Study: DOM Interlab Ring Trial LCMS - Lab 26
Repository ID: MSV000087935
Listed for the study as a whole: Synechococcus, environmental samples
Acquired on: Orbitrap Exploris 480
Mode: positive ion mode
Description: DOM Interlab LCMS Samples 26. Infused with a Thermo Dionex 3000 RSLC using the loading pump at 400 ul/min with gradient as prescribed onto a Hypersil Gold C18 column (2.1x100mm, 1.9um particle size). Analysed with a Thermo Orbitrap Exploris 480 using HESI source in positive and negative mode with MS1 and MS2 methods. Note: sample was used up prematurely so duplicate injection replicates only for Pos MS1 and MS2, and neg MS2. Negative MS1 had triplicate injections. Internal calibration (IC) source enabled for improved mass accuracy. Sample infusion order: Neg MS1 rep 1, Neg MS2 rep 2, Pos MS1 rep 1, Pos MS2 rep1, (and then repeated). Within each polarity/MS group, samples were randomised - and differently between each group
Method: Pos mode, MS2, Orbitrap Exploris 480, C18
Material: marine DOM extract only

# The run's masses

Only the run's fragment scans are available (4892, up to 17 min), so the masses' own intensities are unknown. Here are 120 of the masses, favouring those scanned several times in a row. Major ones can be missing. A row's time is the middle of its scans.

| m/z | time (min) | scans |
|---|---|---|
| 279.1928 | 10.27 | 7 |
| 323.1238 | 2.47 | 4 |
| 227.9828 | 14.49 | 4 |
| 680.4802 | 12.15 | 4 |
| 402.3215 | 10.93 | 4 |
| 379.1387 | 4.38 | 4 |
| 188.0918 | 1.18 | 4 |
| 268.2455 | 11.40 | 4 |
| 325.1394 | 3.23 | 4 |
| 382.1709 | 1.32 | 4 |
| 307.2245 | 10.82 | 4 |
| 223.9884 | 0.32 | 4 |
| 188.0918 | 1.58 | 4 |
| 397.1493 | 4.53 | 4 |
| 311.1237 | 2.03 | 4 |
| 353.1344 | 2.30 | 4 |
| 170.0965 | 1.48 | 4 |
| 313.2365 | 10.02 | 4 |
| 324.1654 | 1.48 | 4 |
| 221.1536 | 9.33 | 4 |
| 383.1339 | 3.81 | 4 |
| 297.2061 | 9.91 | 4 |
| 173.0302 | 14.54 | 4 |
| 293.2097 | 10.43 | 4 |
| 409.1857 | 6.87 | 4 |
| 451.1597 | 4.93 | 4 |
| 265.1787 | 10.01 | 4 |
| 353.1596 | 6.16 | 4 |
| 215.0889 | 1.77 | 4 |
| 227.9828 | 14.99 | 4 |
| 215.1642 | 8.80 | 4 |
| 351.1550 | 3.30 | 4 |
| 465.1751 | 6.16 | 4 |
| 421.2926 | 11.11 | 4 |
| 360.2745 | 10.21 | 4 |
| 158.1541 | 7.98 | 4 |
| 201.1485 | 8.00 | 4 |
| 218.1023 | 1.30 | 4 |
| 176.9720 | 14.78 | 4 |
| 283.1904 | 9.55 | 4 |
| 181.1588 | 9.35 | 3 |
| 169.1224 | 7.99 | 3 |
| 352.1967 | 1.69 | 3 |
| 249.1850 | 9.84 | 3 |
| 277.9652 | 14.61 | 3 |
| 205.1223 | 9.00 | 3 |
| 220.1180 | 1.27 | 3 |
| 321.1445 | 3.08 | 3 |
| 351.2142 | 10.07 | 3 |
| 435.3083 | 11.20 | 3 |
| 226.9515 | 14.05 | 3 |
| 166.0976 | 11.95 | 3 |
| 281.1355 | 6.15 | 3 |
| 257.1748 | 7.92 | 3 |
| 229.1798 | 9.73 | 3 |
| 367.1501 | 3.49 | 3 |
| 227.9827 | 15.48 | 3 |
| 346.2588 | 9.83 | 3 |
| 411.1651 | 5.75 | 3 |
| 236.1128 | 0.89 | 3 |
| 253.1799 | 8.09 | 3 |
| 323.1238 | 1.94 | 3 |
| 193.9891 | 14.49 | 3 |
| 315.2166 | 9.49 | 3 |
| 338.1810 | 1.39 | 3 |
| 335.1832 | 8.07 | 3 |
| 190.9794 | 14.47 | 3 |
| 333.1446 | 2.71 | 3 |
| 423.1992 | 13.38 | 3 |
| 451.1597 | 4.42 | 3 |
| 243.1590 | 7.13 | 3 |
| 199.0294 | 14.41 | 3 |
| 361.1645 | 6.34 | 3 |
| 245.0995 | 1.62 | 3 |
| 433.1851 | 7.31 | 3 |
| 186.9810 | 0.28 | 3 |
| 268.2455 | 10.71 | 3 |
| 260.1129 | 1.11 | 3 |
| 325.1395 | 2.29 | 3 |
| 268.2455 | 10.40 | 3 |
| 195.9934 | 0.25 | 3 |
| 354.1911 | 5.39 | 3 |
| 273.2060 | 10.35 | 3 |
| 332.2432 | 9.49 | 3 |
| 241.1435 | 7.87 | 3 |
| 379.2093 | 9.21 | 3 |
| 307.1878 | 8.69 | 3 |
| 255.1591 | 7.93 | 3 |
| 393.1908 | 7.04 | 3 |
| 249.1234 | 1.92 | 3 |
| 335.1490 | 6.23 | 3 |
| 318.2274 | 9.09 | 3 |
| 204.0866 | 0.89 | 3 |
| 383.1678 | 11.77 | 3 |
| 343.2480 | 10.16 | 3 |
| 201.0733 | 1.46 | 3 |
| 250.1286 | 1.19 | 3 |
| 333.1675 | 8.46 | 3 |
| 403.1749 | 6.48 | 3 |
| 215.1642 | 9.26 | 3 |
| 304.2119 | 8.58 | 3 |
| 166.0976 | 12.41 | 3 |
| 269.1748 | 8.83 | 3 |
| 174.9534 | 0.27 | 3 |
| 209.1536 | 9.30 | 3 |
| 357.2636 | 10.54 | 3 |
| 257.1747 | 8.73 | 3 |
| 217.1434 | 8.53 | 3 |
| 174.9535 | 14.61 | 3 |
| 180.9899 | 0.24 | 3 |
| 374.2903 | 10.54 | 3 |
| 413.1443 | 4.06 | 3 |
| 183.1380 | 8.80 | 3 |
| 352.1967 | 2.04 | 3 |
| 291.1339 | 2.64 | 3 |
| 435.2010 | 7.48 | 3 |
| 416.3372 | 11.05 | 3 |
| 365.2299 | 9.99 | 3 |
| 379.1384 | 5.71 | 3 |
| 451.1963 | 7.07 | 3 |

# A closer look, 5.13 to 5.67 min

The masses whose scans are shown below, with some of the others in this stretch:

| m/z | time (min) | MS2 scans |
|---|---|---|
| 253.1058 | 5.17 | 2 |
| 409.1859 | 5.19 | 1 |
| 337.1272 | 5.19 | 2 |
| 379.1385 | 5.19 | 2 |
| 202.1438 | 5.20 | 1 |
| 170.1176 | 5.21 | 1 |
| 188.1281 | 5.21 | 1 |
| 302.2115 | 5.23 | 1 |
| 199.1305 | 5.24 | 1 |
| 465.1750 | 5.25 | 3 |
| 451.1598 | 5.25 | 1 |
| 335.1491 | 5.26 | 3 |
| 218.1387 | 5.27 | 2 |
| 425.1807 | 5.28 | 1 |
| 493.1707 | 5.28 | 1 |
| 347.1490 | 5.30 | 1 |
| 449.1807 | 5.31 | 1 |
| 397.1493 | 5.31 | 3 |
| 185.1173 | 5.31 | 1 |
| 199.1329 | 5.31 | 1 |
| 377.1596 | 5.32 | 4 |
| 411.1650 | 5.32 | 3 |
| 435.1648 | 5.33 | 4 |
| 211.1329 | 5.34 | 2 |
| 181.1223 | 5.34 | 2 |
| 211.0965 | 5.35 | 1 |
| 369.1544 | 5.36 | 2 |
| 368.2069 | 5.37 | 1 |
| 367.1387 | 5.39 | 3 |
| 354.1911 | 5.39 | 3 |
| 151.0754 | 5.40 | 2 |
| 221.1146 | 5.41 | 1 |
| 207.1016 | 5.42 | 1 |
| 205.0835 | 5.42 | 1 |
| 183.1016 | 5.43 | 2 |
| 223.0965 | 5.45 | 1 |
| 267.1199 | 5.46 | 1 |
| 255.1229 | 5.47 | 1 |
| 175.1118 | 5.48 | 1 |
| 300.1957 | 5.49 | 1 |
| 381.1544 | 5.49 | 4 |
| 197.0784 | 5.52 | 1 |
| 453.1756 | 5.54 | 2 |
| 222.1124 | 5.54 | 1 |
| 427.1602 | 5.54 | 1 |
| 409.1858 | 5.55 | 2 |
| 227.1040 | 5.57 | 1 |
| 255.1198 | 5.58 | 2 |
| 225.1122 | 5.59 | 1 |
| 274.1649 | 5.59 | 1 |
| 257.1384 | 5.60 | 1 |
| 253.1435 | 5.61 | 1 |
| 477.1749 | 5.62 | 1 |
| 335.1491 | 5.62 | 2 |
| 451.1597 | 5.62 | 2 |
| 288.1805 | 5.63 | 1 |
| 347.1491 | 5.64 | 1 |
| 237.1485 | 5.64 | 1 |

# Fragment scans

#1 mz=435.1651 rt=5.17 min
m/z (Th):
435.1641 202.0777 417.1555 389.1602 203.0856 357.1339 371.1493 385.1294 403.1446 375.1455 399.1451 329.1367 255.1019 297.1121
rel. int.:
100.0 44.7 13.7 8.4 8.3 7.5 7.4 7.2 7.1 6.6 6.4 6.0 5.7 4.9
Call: The ion is C22H27O9+.
Annotated peaks: 435.1641 precursor; 417.1555 C22H25O8+ loss of H2O; 389.1602 C21H25O7+ loss of CH2O2; 385.1294 C21H21O7+; 371.1493 C21H23O6+ loss of CH2O2 + H2O; 357.1339 C20H21O6+ loss of C2H6O3; 297.1121 C18H17O4+; 255.1019 C16H15O3+

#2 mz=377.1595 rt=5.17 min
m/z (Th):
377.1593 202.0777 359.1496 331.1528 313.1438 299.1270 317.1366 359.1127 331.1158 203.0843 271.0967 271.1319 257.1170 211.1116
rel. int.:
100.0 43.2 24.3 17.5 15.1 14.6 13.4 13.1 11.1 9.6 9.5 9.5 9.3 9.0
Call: The ion is C20H25O7+.
Annotated peaks: 377.1593 precursor; 359.1496 C20H23O6+ loss of H2O; 313.1438 C19H21O4+ loss of CH2O2 + H2O; 299.1270 C18H19O4+ loss of C2H6O3; 271.0967 C16H15O4+; 257.1170 C16H17O3+; 211.1116 C15H15O+

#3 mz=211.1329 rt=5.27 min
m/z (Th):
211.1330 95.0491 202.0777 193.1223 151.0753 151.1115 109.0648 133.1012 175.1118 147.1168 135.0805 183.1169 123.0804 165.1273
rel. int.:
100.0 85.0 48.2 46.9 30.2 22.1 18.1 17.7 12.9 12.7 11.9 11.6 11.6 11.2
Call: Ion C12H19O3+, likely [M+H]+ of C12H18O3; structure open.
Annotated peaks: 211.1330 precursor; 193.1223 C12H17O2+ loss of H2O; 175.1118 C12H15O+ loss of 2 H2O; 165.1273 C11H17O+ loss of CH2O2; 151.1115 C10H15O+ loss of C2H4O2; 151.0753 C9H11O2+ loss of C3H8O; 147.1168 C11H15+ loss of CH2O2 + H2O; 135.0805 C9H11O+ loss of C3H8O2; 133.1012 C10H13+ loss of C2H6O3; 123.0804 C8H11O+ loss of C4H8O2; 109.0648 C7H9O+; 95.0491 C6H7O+

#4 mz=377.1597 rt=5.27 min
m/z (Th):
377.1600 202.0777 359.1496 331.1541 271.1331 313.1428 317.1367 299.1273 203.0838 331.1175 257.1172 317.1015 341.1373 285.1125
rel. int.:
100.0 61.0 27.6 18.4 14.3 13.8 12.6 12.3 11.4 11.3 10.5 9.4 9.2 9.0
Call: The ion is C20H25O7+.
Annotated peaks: 377.1600 precursor; 359.1496 C20H23O6+ loss of H2O; 331.1541 C19H23O5+ loss of CH2O2; 331.1175 C18H19O6+ loss of C2H6O; 317.1015 C17H17O6+ loss of C3H8O; 313.1428 C19H21O4+ loss of CH2O2 + H2O; 299.1273 C18H19O4+ loss of C2H6O3; 285.1125 C17H17O4+ loss of C3H8O3; 271.1331 C17H19O3+; 257.1172 C16H17O3+

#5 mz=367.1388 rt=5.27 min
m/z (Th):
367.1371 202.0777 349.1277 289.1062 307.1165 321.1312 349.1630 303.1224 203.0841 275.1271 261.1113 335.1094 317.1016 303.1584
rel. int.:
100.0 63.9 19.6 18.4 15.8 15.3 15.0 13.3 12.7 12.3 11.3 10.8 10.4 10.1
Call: Ion C18H23O8+, likely [M+H]+ of C18H22O8; structure open.
Annotated peaks: 367.1371 precursor; 349.1277 C18H21O7+ loss of H2O; 317.1016 C17H17O6+; 303.1224 C17H19O5+ loss of CH2O2 + H2O; 289.1062 C16H17O5+ loss of C2H6O3; 275.1271 C16H19O4+ loss of C2H4O4; 261.1113 C15H17O4+

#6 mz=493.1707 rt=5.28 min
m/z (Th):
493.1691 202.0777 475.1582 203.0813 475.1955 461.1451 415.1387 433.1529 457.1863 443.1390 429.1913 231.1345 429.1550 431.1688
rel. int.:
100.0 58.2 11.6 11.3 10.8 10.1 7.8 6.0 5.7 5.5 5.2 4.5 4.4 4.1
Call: Ion formula probably C24H29O11+.
Annotated peaks: 493.1691 precursor; 461.1451 C23H25O10+ loss of CH4O; 429.1550 C23H25O8+ loss of CH2O2 + H2O; 415.1387 C22H23O8+ loss of C2H6O3

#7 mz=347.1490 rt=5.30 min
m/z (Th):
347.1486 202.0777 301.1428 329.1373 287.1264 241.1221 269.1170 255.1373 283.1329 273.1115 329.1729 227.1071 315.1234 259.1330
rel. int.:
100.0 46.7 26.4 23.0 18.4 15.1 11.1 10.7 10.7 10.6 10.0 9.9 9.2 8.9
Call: Ion C19H23O6+, likely [M+H]+ of C19H22O6; structure open.
Annotated peaks: 347.1486 precursor; 315.1234 C18H19O5+ loss of CH4O; 301.1428 C18H21O4+ loss of CH2O2; 283.1329 C18H19O3+ loss of CH2O2 + H2O; 273.1115 C16H17O4+ loss of C3H6O2; 269.1170 C17H17O3+ loss of C2H6O3; 259.1330 C16H19O3+ loss of C3H4O3; 255.1373 C17H19O2+ loss of C2H4O4; 241.1221 C16H17O2+; 227.1071 C15H15O2+

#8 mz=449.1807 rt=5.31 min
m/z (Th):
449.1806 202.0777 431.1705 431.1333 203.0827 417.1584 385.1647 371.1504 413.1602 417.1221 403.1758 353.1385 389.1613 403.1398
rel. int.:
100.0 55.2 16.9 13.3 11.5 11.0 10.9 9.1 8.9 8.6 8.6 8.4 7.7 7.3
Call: The ion is C23H29O9+.
Annotated peaks: 449.1806 precursor; 431.1705 C23H27O8+ loss of H2O; 413.1602 C23H25O7+ loss of 2 H2O; 403.1758 C22H27O7+ loss of CH2O2; 403.1398 C21H23O8+ loss of C2H6O; 385.1647 C22H25O6+ loss of CH2O2 + H2O; 353.1385 C21H21O5+

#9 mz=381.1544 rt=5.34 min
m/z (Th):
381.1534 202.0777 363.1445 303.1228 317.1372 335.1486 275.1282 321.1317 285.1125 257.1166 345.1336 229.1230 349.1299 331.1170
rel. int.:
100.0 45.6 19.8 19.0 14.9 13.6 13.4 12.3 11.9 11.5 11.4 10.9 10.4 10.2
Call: Ion C19H25O8+, likely [M+H]+ of C19H24O8; structure open.
Annotated peaks: 381.1534 precursor; 363.1445 C19H23O7+ loss of H2O; 345.1336 C19H21O6+ loss of 2 H2O; 335.1486 C18H23O6+ loss of CH2O2; 331.1170 C18H19O6+; 303.1228 C17H19O5+ loss of C2H6O3; 285.1125 C17H17O4+; 275.1282 C16H19O4+; 257.1166 C16H17O3+; 229.1230 C15H17O2+

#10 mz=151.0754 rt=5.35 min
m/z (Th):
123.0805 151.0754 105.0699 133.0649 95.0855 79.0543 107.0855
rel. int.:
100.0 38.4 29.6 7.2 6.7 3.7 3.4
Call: The ion is C9H11O2+.
Annotated peaks: 151.0754 precursor; 133.0649 C9H9O+ loss of H2O; 123.0805 C8H11O+ loss of CO; 105.0699 C8H9+ loss of CH2O2; 95.0855 C7H11+ loss of C2O2

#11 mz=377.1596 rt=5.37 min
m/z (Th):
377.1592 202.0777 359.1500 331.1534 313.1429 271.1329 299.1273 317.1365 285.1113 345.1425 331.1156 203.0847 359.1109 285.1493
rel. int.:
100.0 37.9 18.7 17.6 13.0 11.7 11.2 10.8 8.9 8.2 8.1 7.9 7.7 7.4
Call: The ion is C20H25O7+.
Annotated peaks: 377.1592 precursor; 359.1500 C20H23O6+ loss of H2O; 331.1534 C19H23O5+ loss of CH2O2; 313.1429 C19H21O4+ loss of CH2O2 + H2O; 299.1273 C18H19O4+ loss of C2H6O3; 285.1493 C18H21O3+ loss of C2H4O4; 285.1113 C17H17O4+ loss of C3H8O3; 271.1329 C17H19O3+

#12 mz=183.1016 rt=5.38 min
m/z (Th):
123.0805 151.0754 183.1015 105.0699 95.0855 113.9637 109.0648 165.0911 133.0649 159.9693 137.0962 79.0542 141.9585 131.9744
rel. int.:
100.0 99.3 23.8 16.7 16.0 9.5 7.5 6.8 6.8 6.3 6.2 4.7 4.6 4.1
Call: The ion is C10H15O3+.
Annotated peaks: 183.1015 precursor; 165.0911 C10H13O2+ loss of H2O; 151.0754 C9H11O2+ loss of CH4O; 137.0962 C9H13O+ loss of CH2O2; 133.0649 C9H9O+; 123.0805 C8H11O+ loss of C2H4O2; 109.0648 C7H9O+ loss of C3H6O2; 105.0699 C8H9+ loss of C2H6O3; 95.0855 C7H11+ loss of C3H4O3; 79.0542 C6H7+

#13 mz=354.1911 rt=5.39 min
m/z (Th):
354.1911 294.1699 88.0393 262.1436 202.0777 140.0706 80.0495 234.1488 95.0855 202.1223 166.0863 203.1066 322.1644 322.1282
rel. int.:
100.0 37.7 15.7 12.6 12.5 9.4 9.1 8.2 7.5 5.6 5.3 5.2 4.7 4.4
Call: Ion C18H28NO6+, likely [M+H]+ of C18H27NO6; structure open. Class: Carboxylic acids and derivatives.
Chance of each structure for C18H27NO6 [M+H]+: COC(=O)CC1C(C(C)=CC=CC(C)C(=O)OC)CNC1C(=O)OC (in silico) (0.12); none of these (0.88)
Annotated peaks: 354.1911 precursor; 322.1644 C17H24NO5+ loss of CH4O; 294.1699 C16H24NO4+ loss of C2H4O2; 262.1436 C15H20NO3+ loss of C3H8O3; 234.1488 C14H20NO2+; 203.1066 C13H15O2+; 202.1223 C13H16NO+; 166.0863 C9H12NO2+; 140.0706 C7H10NO2+; 95.0855 C7H11+; 88.0393 C3H6NO2+; 80.0495 C5H6N+

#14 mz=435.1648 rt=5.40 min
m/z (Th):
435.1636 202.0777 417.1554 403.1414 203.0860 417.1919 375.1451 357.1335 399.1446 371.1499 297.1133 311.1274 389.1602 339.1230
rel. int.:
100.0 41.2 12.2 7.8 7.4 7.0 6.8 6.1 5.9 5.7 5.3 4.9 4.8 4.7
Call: The ion is C22H27O9+.
Annotated peaks: 435.1636 precursor; 417.1554 C22H25O8+ loss of H2O; 399.1446 C22H23O7+ loss of 2 H2O; 389.1602 C21H25O7+ loss of CH2O2; 371.1499 C21H23O6+ loss of CH2O2 + H2O; 357.1335 C20H21O6+ loss of C2H6O3; 339.1230 C20H19O5+; 311.1274 C19H19O4+

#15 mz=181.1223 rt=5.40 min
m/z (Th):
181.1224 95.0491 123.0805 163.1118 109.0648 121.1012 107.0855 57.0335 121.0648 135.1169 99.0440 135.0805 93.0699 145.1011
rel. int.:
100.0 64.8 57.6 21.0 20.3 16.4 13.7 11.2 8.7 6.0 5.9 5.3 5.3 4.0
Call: The ion is C11H17O2+.
Annotated peaks: 181.1224 precursor; 163.1118 C11H15O+ loss of H2O; 145.1011 C11H13+ loss of 2 H2O; 135.1169 C10H15+ loss of CH2O2; 135.0805 C9H11O+ loss of C2H6O; 123.0805 C8H11O+ loss of C3H6O; 121.1012 C9H13+ loss of C2H4O2; 121.0648 C8H9O+ loss of C3H8O; 109.0648 C7H9O+ loss of C4H8O; 107.0855 C8H11+ loss of C3H6O2; 99.0440 C5H7O2+ loss of C6H10; 95.0491 C6H7O+ loss of C5H10O; 93.0699 C7H9+ loss of C4H8O2; 57.0335 C3H5O+

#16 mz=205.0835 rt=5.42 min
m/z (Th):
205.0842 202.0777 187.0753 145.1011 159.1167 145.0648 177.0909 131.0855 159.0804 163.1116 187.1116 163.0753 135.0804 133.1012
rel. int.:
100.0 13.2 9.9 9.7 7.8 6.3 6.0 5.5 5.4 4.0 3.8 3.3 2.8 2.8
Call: Ion formula probably C10H14NaO3+.

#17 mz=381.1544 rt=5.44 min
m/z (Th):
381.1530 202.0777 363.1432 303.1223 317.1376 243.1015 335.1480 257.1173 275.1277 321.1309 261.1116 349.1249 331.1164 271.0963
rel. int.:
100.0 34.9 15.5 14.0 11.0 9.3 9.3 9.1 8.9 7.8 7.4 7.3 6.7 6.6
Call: Ion C19H25O8+, likely [M+H]+ of C19H24O8; structure open.
Annotated peaks: 381.1530 precursor; 363.1432 C19H23O7+ loss of H2O; 335.1480 C18H23O6+ loss of CH2O2; 317.1376 C18H21O5+ loss of CH2O2 + H2O; 303.1223 C17H19O5+ loss of C2H6O3; 275.1277 C16H19O4+; 271.0963 C16H15O4+; 261.1116 C15H17O4+; 257.1173 C16H17O3+; 243.1015 C15H15O3+

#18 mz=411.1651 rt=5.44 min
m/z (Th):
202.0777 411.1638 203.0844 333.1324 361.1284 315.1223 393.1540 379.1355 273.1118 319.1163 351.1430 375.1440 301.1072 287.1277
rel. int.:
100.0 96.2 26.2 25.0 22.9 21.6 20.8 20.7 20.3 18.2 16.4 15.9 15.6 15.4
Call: Ion C20H27O9+, likely [M+H]+ of C20H26O9; structure open.
Annotated peaks: 411.1638 precursor; 393.1540 C20H25O8+ loss of H2O; 375.1440 C20H23O7+ loss of 2 H2O; 361.1284 C19H21O7+; 351.1430 C18H23O7+ loss of C2H4O2; 333.1324 C18H21O6+ loss of C2H6O3; 315.1223 C18H19O5+; 301.1072 C17H17O5+; 287.1277 C17H19O4+; 273.1118 C16H17O4+

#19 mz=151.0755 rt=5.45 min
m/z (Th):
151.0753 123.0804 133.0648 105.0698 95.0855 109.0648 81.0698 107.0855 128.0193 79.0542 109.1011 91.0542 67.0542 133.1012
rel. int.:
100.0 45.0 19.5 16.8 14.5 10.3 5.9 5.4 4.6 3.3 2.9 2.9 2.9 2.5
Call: The ion is C9H11O2+.
Annotated peaks: 151.0753 precursor; 133.0648 C9H9O+ loss of H2O; 123.0804 C8H11O+ loss of CO; 109.0648 C7H9O+ loss of C2H2O; 107.0855 C8H11+ loss of CO2; 105.0698 C8H9+ loss of CH2O2; 95.0855 C7H11+ loss of C2O2; 91.0542 C7H7+ loss of C2H4O2; 81.0698 C6H9+ loss of C3H2O2; 79.0542 C6H7+ loss of C3H4O2; 67.0542 C5H7+ loss of C4H4O2

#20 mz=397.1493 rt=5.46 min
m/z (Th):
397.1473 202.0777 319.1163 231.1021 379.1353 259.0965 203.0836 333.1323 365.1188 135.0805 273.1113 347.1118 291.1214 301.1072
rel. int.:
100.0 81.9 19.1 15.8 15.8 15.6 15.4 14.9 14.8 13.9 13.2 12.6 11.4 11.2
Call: Ion C19H25O9+, likely [M+H]+ of C19H24O9; structure open.
Annotated peaks: 397.1473 precursor; 347.1118 C18H19O7+; 333.1323 C18H21O6+ loss of CH2O2 + H2O; 301.1072 C17H17O5+; 273.1113 C16H17O4+; 259.0965 C15H15O4+; 231.1021 C14H15O3+; 135.0805 C9H11O+

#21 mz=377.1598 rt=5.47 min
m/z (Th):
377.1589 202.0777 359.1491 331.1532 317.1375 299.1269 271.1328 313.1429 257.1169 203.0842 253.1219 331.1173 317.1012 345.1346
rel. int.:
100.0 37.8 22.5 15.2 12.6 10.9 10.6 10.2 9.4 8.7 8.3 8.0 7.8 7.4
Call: The ion is C20H25O7+.
Annotated peaks: 377.1589 precursor; 359.1491 C20H23O6+ loss of H2O; 331.1532 C19H23O5+ loss of CH2O2; 331.1173 C18H19O6+ loss of C2H6O; 317.1375 C18H21O5+ loss of C2H4O2; 317.1012 C17H17O6+ loss of C3H8O; 313.1429 C19H21O4+ loss of CH2O2 + H2O; 299.1269 C18H19O4+ loss of C2H6O3; 271.1328 C17H19O3+; 257.1169 C16H17O3+; 253.1219 C17H17O2+

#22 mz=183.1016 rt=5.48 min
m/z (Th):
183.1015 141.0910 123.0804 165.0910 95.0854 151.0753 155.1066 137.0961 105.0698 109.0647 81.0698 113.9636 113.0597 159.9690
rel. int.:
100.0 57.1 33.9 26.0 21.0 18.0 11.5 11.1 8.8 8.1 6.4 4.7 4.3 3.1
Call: The ion is C10H15O3+.
Annotated peaks: 183.1015 precursor; 165.0910 C10H13O2+ loss of H2O; 155.1066 C9H15O2+ loss of CO; 151.0753 C9H11O2+ loss of CH4O; 141.0910 C8H13O2+ loss of C2H2O; 137.0961 C9H13O+ loss of CH2O2; 123.0804 C8H11O+ loss of C2H4O2; 113.0597 C6H9O2+ loss of C4H6O; 109.0647 C7H9O+ loss of C3H6O2; 105.0698 C8H9+ loss of C2H6O3; 95.0854 C7H11+ loss of C3H4O3; 81.0698 C6H9+

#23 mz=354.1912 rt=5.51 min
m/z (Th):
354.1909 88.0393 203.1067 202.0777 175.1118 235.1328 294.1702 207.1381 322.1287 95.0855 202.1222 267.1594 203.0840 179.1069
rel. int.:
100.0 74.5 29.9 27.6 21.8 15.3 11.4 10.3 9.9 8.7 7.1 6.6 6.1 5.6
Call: The ion is C18H28NO6+. Class: Carboxylic acids and derivatives.
Annotated peaks: 354.1909 precursor; 294.1702 C16H24NO4+ loss of C2H4O2; 267.1594 C15H23O4+ loss of C3H5NO2; 235.1328 C14H19O3+; 207.1381 C13H19O2+; 203.1067 C13H15O2+; 202.1222 C13H16NO+; 179.1069 C11H15O2+; 175.1118 C12H15O+; 95.0855 C7H11+; 88.0393 C3H6NO2+

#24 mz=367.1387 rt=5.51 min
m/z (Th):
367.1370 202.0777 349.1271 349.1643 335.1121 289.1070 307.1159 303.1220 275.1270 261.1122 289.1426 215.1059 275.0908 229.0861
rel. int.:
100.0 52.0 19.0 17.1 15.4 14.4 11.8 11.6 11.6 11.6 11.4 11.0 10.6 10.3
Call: Ion C18H23O8+, likely [M+H]+ of C18H22O8; structure open.
Annotated peaks: 367.1370 precursor; 335.1121 C17H19O7+ loss of CH4O; 303.1220 C17H19O5+ loss of CH2O2 + H2O; 289.1426 C17H21O4+ loss of CH2O4; 289.1070 C16H17O5+ loss of C2H6O3; 275.1270 C16H19O4+ loss of C2H4O4; 275.0908 C15H15O5+ loss of C3H8O3; 261.1122 C15H17O4+; 229.0861 C14H13O3+; 215.1059 C14H15O2+

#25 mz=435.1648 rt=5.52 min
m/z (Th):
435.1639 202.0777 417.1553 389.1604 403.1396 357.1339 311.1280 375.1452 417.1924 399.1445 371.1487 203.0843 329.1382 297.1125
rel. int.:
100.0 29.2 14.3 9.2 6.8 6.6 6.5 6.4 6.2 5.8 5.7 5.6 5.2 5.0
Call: The ion is C22H27O9+.
Annotated peaks: 435.1639 precursor; 417.1553 C22H25O8+ loss of H2O; 403.1396 C21H23O8+ loss of CH4O; 399.1445 C22H23O7+ loss of 2 H2O; 389.1604 C21H25O7+ loss of CH2O2; 371.1487 C21H23O6+ loss of CH2O2 + H2O; 357.1339 C20H21O6+ loss of C2H6O3; 329.1382 C19H21O5+; 311.1280 C19H19O4+; 297.1125 C18H17O4+

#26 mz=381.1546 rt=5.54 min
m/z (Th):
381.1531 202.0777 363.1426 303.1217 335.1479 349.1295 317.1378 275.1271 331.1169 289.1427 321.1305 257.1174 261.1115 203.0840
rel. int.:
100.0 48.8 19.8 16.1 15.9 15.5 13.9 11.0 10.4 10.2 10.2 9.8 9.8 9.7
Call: Ion C19H25O8+, likely [M+H]+ of C19H24O8; structure open.
Annotated peaks: 381.1531 precursor; 331.1169 C18H19O6+; 317.1378 C18H21O5+ loss of CH2O2 + H2O; 303.1217 C17H19O5+ loss of C2H6O3; 289.1427 C17H21O4+ loss of C2H4O4; 275.1271 C16H19O4+; 261.1115 C15H17O4+; 257.1174 C16H17O3+

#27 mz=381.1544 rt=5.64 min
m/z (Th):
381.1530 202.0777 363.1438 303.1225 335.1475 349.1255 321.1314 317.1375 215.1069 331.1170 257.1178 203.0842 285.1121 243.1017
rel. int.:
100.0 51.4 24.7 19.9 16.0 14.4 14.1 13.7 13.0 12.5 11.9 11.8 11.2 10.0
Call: Ion C19H25O8+, likely [M+H]+ of C19H24O8; structure open.
Annotated peaks: 381.1530 precursor; 363.1438 C19H23O7+ loss of H2O; 331.1170 C18H19O6+; 317.1375 C18H21O5+ loss of CH2O2 + H2O; 303.1225 C17H19O5+ loss of C2H6O3; 285.1121 C17H17O4+; 257.1178 C16H17O3+; 243.1017 C15H15O3+; 215.1069 C14H15O2+

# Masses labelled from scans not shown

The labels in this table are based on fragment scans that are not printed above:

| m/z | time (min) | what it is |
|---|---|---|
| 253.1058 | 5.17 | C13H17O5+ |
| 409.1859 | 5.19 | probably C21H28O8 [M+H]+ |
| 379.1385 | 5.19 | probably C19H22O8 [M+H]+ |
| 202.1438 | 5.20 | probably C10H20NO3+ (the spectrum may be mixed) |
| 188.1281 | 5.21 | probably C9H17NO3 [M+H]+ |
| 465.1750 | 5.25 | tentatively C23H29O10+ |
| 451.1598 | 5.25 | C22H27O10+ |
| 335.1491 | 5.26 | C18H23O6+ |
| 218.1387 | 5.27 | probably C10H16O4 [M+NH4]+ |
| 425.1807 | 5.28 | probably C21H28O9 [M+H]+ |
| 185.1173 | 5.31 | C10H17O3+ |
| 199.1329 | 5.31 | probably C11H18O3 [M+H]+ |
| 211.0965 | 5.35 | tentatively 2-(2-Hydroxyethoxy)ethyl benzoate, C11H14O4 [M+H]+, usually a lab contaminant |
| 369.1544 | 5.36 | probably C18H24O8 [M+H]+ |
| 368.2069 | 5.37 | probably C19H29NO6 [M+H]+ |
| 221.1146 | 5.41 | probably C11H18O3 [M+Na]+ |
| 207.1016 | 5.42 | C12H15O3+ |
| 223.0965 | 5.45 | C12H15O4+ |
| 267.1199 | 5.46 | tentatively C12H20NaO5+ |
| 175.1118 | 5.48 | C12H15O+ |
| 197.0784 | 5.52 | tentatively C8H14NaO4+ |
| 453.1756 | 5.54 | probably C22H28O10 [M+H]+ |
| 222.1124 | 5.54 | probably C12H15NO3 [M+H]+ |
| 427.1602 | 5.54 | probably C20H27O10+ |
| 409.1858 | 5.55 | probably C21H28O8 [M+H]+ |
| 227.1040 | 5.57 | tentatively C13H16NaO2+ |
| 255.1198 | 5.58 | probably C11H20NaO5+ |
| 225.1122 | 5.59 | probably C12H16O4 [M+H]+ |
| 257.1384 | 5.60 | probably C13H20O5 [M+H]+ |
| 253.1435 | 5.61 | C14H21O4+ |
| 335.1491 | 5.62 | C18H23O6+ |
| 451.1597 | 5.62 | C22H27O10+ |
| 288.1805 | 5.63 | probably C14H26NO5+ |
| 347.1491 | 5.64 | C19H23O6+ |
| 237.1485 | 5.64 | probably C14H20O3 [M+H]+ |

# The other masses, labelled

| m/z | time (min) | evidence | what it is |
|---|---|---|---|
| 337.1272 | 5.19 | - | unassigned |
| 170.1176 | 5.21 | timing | probably [M+H-H2O]+ of the molecule that gives 188.1281 (C9H17NO3) |
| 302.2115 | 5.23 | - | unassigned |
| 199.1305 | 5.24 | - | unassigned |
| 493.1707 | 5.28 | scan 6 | tentatively C24H29O11+ |
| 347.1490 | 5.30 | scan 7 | probably C19H22O6 [M+H]+ |
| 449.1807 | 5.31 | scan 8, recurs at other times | C23H29O9+ (perhaps background, or a peak's tail) |
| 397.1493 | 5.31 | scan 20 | probably C19H24O9 [M+H]+ |
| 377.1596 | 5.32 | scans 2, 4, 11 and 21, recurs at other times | C20H25O7+ (perhaps background, or a peak's tail) |
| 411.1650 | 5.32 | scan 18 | probably C20H26O9 [M+H]+ |
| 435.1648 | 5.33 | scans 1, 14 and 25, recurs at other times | C22H27O9+ (perhaps background, or a peak's tail) |
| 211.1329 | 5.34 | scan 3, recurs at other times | probably C12H18O3 [M+H]+ (perhaps background, or a peak's tail) |
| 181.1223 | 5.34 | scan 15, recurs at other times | C11H17O2+ (perhaps background, or a peak's tail) |
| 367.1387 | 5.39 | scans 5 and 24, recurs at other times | probably C18H22O8 [M+H]+ (perhaps background, or a peak's tail) |
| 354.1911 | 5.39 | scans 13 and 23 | probably C18H27NO6 [M+H]+ |
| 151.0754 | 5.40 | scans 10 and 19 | C9H11O2+ |
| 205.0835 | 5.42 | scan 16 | tentatively C10H14NaO3+ |
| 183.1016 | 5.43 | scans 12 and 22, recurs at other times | C10H15O3+ (perhaps background, or a peak's tail) |
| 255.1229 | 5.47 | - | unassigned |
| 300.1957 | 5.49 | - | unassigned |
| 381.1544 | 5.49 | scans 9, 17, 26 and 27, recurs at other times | probably C19H24O8 [M+H]+ (perhaps background, or a peak's tail) |
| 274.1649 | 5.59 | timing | probably [M+NH4]+ of the molecule that gives 257.1384 (C13H20O5) |
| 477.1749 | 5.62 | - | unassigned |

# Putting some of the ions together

- At 5.21 min, 2 masses probably come from one molecule, C9H17NO3: 188.1281 [M+H]+ and 170.1176 [M+H-H2O]+.
- At 5.60 min, 2 masses probably come from one molecule, C13H20O5: 257.1384 [M+H]+ and 274.1649 [M+NH4]+.